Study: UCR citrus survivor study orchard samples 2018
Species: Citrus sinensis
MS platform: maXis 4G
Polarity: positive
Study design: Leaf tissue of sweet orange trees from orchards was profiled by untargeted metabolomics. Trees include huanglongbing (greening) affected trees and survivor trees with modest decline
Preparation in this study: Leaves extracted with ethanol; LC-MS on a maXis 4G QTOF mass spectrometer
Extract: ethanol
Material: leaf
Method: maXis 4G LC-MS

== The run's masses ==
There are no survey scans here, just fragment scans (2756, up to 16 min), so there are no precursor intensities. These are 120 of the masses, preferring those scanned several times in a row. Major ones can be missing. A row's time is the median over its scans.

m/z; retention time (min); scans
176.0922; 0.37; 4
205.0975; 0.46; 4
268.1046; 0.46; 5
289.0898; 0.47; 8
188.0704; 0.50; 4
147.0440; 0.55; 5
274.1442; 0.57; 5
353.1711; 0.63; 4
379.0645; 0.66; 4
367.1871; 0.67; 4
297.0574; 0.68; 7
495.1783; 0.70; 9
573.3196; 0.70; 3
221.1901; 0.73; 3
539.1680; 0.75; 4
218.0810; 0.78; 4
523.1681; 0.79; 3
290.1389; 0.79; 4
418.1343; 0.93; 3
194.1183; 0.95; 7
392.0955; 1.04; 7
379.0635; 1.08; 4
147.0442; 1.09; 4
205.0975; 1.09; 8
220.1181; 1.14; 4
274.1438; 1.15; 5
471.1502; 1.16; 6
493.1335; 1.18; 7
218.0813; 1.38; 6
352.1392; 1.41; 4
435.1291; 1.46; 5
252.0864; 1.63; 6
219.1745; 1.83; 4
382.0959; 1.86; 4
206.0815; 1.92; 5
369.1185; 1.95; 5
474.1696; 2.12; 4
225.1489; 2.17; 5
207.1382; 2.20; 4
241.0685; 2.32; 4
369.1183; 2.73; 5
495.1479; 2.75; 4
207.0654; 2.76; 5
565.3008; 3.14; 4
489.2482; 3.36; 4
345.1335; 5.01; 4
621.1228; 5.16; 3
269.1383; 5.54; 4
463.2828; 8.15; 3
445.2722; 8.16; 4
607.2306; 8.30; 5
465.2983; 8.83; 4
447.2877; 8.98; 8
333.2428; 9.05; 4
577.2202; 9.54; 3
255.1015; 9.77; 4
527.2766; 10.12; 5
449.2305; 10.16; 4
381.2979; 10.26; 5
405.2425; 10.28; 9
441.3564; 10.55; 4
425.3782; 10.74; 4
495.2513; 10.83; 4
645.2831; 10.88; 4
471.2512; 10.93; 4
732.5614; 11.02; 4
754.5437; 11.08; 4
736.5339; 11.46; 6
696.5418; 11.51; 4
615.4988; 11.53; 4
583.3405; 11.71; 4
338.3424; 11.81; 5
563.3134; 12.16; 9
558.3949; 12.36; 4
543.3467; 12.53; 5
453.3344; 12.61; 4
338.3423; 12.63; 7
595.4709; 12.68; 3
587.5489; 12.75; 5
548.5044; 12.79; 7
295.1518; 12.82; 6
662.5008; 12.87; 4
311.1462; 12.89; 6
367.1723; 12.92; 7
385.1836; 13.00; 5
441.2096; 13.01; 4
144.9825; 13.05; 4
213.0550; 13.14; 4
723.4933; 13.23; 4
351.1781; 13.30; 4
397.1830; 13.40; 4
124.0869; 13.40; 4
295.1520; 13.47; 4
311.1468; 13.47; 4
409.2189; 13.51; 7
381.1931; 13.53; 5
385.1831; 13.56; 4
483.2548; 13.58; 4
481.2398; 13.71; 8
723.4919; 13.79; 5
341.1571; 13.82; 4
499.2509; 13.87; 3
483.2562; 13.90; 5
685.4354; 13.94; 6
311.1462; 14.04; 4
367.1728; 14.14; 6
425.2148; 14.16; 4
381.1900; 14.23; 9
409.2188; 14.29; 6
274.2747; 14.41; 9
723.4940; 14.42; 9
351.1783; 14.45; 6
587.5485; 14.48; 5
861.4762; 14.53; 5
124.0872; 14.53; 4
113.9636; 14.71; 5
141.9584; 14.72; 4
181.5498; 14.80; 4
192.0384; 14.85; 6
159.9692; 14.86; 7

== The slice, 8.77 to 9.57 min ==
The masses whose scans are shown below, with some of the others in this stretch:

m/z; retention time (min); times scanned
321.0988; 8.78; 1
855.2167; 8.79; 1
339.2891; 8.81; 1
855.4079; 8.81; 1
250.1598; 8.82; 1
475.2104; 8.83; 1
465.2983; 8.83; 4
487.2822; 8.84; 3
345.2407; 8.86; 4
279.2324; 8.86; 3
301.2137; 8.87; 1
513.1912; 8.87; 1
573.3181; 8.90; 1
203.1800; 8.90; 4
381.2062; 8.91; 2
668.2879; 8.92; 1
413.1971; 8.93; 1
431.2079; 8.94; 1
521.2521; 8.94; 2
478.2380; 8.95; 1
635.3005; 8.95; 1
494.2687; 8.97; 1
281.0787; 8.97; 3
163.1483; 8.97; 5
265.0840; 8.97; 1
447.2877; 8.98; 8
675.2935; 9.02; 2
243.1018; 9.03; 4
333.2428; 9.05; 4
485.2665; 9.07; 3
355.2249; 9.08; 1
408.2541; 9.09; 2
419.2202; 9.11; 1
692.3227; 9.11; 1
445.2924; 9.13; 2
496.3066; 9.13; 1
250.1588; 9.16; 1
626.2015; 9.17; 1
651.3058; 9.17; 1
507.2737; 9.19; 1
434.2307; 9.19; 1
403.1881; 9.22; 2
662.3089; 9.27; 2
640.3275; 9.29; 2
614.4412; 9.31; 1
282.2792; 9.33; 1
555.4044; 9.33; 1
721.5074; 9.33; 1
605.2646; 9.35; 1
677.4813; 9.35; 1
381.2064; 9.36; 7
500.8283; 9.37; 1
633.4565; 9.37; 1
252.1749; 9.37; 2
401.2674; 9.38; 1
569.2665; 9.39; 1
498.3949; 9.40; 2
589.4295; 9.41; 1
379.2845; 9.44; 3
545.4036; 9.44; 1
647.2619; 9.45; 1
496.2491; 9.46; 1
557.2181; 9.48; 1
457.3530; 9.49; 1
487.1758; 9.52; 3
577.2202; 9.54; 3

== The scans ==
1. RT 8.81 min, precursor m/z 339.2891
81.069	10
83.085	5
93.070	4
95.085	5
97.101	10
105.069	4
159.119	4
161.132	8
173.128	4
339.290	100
Tentative composition C21H39O3+.

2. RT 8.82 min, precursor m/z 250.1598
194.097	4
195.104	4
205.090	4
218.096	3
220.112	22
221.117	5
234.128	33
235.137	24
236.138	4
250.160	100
Losses from the precursor: C4H8 to 194.097. C18H20N+; most likely C18H19N as [M+H]+. No structure assigned. (p = 0.81)

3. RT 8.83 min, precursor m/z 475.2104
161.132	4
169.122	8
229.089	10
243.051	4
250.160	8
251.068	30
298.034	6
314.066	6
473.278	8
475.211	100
Tentative composition C27H32NaO6+. This ion alone may not settle the call.

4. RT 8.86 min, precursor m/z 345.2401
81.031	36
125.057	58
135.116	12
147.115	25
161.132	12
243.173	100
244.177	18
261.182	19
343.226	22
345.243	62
By mass alone: 161.132 C12H17+, 135.116 C10H15+. Formula candidates: C20H34NaO3+, score 0.33.

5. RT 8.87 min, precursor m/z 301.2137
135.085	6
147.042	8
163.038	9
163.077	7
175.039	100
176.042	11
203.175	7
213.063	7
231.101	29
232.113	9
Composition C18H30NaO2+; not identified further. This ion alone may not settle the call. Some main peaks are unassigned, so the spectrum may be mixed.

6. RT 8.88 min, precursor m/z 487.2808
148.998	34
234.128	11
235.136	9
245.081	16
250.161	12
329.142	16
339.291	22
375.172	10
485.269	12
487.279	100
Composition C23H45NaO7P+; not identified further. A better scan would help confirm this.

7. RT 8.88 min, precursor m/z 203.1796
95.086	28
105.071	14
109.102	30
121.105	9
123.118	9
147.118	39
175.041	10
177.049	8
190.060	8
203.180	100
Losses from the precursor: C4H8 to 147.118. Composition C15H23+; not identified further.

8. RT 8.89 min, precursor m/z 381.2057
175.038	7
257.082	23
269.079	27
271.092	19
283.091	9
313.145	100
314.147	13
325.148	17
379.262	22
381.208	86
Tentative composition C24H29O4+. (p = 0.60).
Ranked candidates for C24H28O4 [M+H]+: 0.05 Kinocoumarin, C=CC(C)(C)C1=Cc2c(c(C(C)(C)C=C)c3oc(=O)ccc3c2O)OC1(C)C | 0.05 CC(C)=CCc1cc2c(O)c3c(c(CC=C(C)C)c2oc1=O)OC(C)(C)C=C3 | 0.90 none of these

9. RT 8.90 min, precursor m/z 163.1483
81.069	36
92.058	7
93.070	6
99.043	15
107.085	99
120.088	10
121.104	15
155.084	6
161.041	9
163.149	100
Losses from the precursor: C4H8 to 107.085. Composition C12H19+; not identified further. A better scan would help confirm this. (p = 0.98)

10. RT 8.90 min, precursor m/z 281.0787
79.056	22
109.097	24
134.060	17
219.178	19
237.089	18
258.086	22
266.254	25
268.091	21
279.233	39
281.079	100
Losses from the precursor: CO2 to 237.089. Tentative composition C15H14NaO4+. Some main peaks are unassigned, so the spectrum may be mixed.

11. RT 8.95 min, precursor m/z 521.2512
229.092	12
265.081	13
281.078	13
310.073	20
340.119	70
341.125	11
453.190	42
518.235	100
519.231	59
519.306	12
Losses from the precursor: C5H8 to 453.190. Tentative composition C29H38NaO7+. A better scan would help confirm this. Some main peaks are unassigned, so the spectrum may be mixed.

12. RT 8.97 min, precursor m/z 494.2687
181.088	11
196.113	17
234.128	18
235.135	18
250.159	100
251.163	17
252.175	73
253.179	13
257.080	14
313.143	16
Formula candidates: C25H40N3O5S+, score 0.14.

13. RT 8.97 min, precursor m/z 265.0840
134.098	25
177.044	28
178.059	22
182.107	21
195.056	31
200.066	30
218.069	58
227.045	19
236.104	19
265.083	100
Composition C15H14NaO3+; not identified further. This ion alone may not settle the call. Some main peaks are unassigned, so the spectrum may be mixed.

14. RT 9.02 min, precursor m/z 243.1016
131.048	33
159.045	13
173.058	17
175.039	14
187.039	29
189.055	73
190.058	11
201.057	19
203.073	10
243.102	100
Losses from the precursor: C4H8 to 187.039, C5H8 to 175.039. Composition C15H15O3+; not identified further. A better scan would help confirm this. (p = 0.98).
Ranked candidates: 0.13 Auraptenol, C=C(C)C(O)Cc1c(OC)ccc2ccc(=O)oc12 as [M+H-H2O]+ | 0.06 Meranzin, COc1ccc2ccc(=O)oc2c1CC(O)C(C)(C)O as [M+H-2H2O]+ | 0.05 Micromarin F, COc1ccc2ccc(=O)oc2c1CC=C(C)CO as [M+H-H2O]+ | 0.76 none of these

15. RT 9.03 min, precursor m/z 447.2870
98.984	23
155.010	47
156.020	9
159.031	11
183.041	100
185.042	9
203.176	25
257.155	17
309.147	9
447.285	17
Tentative composition C25H39N2O5+. A better scan would help confirm this. (p = 0.76)

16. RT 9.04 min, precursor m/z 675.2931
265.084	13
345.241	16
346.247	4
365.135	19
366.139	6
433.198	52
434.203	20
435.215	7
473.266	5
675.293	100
Tentative composition C40H44NaO8+. A better scan would help confirm this. (p = 0.77)

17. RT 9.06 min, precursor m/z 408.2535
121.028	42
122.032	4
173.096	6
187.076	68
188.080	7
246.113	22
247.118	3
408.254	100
Tentative composition C26H34NO3+. A better scan would help confirm this. (p = 0.78)

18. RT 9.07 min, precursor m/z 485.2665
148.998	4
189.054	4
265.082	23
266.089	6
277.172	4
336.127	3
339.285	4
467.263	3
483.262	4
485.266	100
Tentative composition C25H42O7P+. This spectrum alone may not be enough to confirm it. (p = 0.53).
Ranked candidates for C25H41O7P [M+H]+: 0.25 CCC=CCC=CCC=CCC=CCC=CCCCC(=O)OCC(O)COP(=O)(O)OCC | 0.75 none of these

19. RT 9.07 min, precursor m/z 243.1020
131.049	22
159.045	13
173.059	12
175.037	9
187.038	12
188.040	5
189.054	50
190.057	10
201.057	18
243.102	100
Composition C15H15O3+; not identified further. A better scan would help confirm this. (p = 0.98).
Ranked candidates: 0.18 Auraptenol, C=C(C)C(O)Cc1c(OC)ccc2ccc(=O)oc12 as [M+H-H2O]+ | 0.06 2-methyl-2-prop-1-en-2-yl-1H-furo[3,2-f]chromen-7-one, C=C(C)C1(C)Cc2c(ccc3oc(=O)ccc23)O1 as [M+H]+ | 0.06 C=C(C)C1Cc2c(ccc3oc(C)cc(=O)c23)O1 as [M+H]+ | 0.70 none of these

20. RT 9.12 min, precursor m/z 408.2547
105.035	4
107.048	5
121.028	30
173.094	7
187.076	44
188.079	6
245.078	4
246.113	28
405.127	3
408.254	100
Tentative composition C26H34NO3+. A better scan would help confirm this. (p = 0.78)

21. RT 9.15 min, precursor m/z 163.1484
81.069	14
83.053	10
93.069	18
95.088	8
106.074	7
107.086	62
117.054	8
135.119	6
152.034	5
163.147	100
Losses from the precursor: C4H8 to 107.086. Composition C12H19+; not identified further. A better scan would help confirm this. (p = 0.98)

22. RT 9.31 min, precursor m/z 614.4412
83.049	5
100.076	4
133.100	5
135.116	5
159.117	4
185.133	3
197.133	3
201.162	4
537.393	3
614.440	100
Composition C37H60NO6+; not identified further. (p = 0.98)

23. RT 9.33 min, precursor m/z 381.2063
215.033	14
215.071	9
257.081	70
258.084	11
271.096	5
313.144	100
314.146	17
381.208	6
Losses from the precursor: C5H8 to 313.144. C24H29O4+; most likely C24H28O4 as [M+H]+. No structure assigned. (p = 0.86). Likely class: Coumarins and derivatives.
Ranked candidates for C24H28O4 [M+H]+: 0.48 Ponfolin, C=CC(C)(C)Oc1c2c(c(C(C)(C)C=C)c3oc(=O)ccc13)OC(C)(C)C=C2 | 0.06 Clausarin, C=CC(C)(C)c1cc2c(O)c3c(c(C(C)(C)C=C)c2oc1=O)OC(C)(C)C=C3 | 0.46 none of these

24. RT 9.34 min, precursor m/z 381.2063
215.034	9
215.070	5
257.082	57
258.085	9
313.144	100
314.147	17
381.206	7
Losses from the precursor: C5H8 to 313.144. C24H29O4+; most likely C24H28O4 as [M+H]+. No structure assigned. (p = 0.87). Likely class: Coumarins and derivatives.
Ranked candidates for C24H28O4 [M+H]+: 0.48 Ponfolin, C=CC(C)(C)Oc1c2c(c(C(C)(C)C=C)c3oc(=O)ccc13)OC(C)(C)C=C2 | 0.06 Clausarin, C=CC(C)(C)c1cc2c(O)c3c(c(C(C)(C)C=C)c2oc1=O)OC(C)(C)C=C3 | 0.46 none of these

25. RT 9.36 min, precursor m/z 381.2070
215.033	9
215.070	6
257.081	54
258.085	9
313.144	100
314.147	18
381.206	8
Losses from the precursor: C5H8 to 313.144. C24H29O4+; most likely C24H28O4 as [M+H]+. No structure assigned. (p = 0.87). Likely class: Coumarins and derivatives.
Ranked candidates for C24H28O4 [M+H]+: 0.48 Ponfolin, C=CC(C)(C)Oc1c2c(c(C(C)(C)C=C)c3oc(=O)ccc13)OC(C)(C)C=C2 | 0.06 Clausarin, C=CC(C)(C)c1cc2c(O)c3c(c(C(C)(C)C=C)c2oc1=O)OC(C)(C)C=C3 | 0.46 none of these

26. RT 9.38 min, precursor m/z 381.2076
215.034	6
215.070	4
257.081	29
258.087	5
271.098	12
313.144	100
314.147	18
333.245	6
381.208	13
Losses from the precursor: C5H8 to 313.144. C24H29O4+; most likely C24H28O4 as [M+H]+. No structure assigned. (p = 0.86). Likely class: Coumarins and derivatives.
Ranked candidates for C24H28O4 [M+H]+: 0.48 Ponfolin, C=CC(C)(C)Oc1c2c(c(C(C)(C)C=C)c3oc(=O)ccc13)OC(C)(C)C=C2 | 0.06 Clausarin, C=CC(C)(C)c1cc2c(O)c3c(c(C(C)(C)C=C)c2oc1=O)OC(C)(C)C=C3 | 0.46 none of these

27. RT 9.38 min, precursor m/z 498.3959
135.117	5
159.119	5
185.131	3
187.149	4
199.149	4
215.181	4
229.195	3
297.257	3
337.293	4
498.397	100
Tentative composition C32H52NO3+. A better scan would help confirm this.

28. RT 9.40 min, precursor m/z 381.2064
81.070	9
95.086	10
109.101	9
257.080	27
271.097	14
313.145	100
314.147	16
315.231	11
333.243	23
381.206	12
Losses from the precursor: C5H8 to 313.145. C24H29O4+; most likely C24H28O4 as [M+H]+. No structure assigned. (p = 0.82). Likely class: Coumarins and derivatives.
Ranked candidates for C24H28O4 [M+H]+: 0.48 Ponfolin, C=CC(C)(C)Oc1c2c(c(C(C)(C)C=C)c3oc(=O)ccc13)OC(C)(C)C=C2 | 0.06 Clausarin, C=CC(C)(C)c1cc2c(O)c3c(c(C(C)(C)C=C)c2oc1=O)OC(C)(C)C=C3 | 0.46 none of these

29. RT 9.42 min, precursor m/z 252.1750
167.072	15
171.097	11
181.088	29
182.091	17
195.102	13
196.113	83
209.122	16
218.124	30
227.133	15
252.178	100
Losses from the precursor: C4H8 to 196.113.

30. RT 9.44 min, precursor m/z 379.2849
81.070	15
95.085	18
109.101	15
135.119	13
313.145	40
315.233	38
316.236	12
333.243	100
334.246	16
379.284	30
Losses from the precursor: C2H6O to 333.243. C23H39O4+; most likely C23H38O4 as [M+H]+. No structure assigned. (p = 0.81)

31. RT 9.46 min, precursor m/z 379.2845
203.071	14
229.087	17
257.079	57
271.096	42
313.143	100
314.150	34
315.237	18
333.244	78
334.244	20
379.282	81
Composition C23H39O4+; not identified further. A better scan would help confirm this. Some main peaks are unassigned, so the spectrum may be mixed.

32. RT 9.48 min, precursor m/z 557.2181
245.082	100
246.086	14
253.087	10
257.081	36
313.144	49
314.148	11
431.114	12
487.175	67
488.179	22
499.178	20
C33H33O8+; most likely C33H32O8 as [M+H]+. No structure assigned. (p = 0.96)

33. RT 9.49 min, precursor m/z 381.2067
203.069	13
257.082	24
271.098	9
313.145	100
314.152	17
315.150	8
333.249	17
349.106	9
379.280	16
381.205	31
Losses from the precursor: C5H8 to 313.145. Tentative composition C24H29O4+. A better scan would help confirm this.

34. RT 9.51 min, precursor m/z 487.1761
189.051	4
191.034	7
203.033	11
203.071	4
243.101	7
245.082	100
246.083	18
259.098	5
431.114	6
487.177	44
C29H27O7+; most likely C29H26O7 as [M+H]+. No structure assigned. (p = 0.80) Likely class: Coumarins and derivatives.

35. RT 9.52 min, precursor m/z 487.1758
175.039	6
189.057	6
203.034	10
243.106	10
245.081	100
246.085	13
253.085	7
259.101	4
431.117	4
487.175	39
C29H27O7+; most likely C29H26O7 as [M+H]+. No structure assigned. (p = 0.80) Likely class: Coumarins and derivatives.

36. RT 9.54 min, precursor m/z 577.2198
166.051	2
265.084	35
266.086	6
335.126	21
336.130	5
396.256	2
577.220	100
C34H34NaO7+; most likely C34H34O7 as [M+Na]+. No structure assigned. (p = 0.98). Likely class: Coumarins and derivatives.
Ranked candidates for C34H34O7 [M+Na]+: 0.12 C=CC(C)(C)c1c2c3c(c4ccc(=O)oc14)OC(C)(C=Cc1c(OC)ccc4ccc(=O)oc14)CC3CC(C)(C)O2 | 0.07 C=CC(C)(C)c1c2c3c(c4ccc(=O)oc14)OC(C)(C=Cc1cc4ccc(=O)oc4cc1OC)CC3CC(C)(C)O2 (in silico) | 0.81 none of these

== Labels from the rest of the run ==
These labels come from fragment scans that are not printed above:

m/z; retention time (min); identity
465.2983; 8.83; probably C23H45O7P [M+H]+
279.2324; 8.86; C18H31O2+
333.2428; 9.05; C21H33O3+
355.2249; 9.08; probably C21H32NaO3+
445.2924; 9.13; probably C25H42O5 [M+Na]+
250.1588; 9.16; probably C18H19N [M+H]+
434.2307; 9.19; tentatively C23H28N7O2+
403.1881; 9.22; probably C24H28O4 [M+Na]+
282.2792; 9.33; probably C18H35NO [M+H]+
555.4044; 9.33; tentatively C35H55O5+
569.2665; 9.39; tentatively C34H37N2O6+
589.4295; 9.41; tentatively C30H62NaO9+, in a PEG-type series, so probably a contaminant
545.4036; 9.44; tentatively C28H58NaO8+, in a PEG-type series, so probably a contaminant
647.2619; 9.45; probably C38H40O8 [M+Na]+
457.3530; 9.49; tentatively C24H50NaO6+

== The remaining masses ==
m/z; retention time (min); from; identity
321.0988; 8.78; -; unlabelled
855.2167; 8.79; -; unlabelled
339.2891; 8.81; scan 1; tentatively C21H39O3+
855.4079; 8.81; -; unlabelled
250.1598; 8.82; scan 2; probably C18H19N [M+H]+
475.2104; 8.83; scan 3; tentatively C27H32NaO6+
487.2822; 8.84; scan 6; probably C23H45NaO7P+
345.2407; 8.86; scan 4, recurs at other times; unlabelled (perhaps background, or a peak's tail)
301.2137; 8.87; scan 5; probably C18H30NaO2+ (the spectrum may be mixed)
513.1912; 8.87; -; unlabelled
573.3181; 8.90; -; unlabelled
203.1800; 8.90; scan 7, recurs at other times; probably C15H23+ (perhaps background, or a peak's tail)
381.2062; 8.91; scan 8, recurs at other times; tentatively C24H29O4+ (perhaps background, or a peak's tail)
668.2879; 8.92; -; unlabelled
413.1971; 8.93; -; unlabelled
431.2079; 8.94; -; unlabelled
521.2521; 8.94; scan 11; tentatively C29H38NaO7+ (the spectrum may be mixed)
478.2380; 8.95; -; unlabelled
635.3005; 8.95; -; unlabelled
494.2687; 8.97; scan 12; unlabelled
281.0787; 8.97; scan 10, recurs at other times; tentatively C15H14NaO4+ (the spectrum may be mixed) (perhaps background, or a peak's tail)
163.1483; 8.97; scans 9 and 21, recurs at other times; probably C12H19+ (perhaps background, or a peak's tail)
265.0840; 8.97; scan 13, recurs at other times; probably C15H14NaO3+ (the spectrum may be mixed) (perhaps background, or a peak's tail)
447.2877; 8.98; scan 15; tentatively C25H39N2O5+
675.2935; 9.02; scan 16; tentatively C40H44NaO8+
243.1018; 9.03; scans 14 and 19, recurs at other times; probably C15H15O3+ (perhaps background, or a peak's tail)
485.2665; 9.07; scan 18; tentatively C25H42O7P+
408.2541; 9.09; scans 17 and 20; tentatively C26H34NO3+
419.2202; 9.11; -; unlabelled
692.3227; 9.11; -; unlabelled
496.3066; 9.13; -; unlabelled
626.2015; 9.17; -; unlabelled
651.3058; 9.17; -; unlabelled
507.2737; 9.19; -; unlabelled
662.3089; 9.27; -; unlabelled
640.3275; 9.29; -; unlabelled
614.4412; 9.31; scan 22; C37H60NO6+
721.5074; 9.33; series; probably an ethoxylated polymer, one of a series 44.026 Da apart in neutral mass
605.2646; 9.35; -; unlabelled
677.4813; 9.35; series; probably an ethoxylated polymer, one of a series 44.026 Da apart in neutral mass
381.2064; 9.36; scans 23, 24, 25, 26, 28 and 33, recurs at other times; probably C24H28O4 [M+H]+ (perhaps background, or a peak's tail)
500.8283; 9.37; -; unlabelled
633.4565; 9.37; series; probably an ethoxylated polymer, one of a series 44.026 Da apart in neutral mass
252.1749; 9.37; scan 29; unlabelled
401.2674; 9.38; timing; probably [M+Na]+ of the molecule that gives 379.2845 (C23H38O4)
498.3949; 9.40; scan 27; tentatively C32H52NO3+
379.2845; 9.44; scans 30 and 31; probably C23H38O4 [M+H]+
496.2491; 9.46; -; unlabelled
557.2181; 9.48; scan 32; probably C33H32O8 [M+H]+
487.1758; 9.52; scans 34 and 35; probably C29H26O7 [M+H]+
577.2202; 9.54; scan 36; probably C34H34O7 [M+Na]+

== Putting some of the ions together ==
- At 9.44 min, 2 masses probably come from one molecule, C23H38O4: 379.2845 [M+H]+ and 401.2674 [M+Na]+.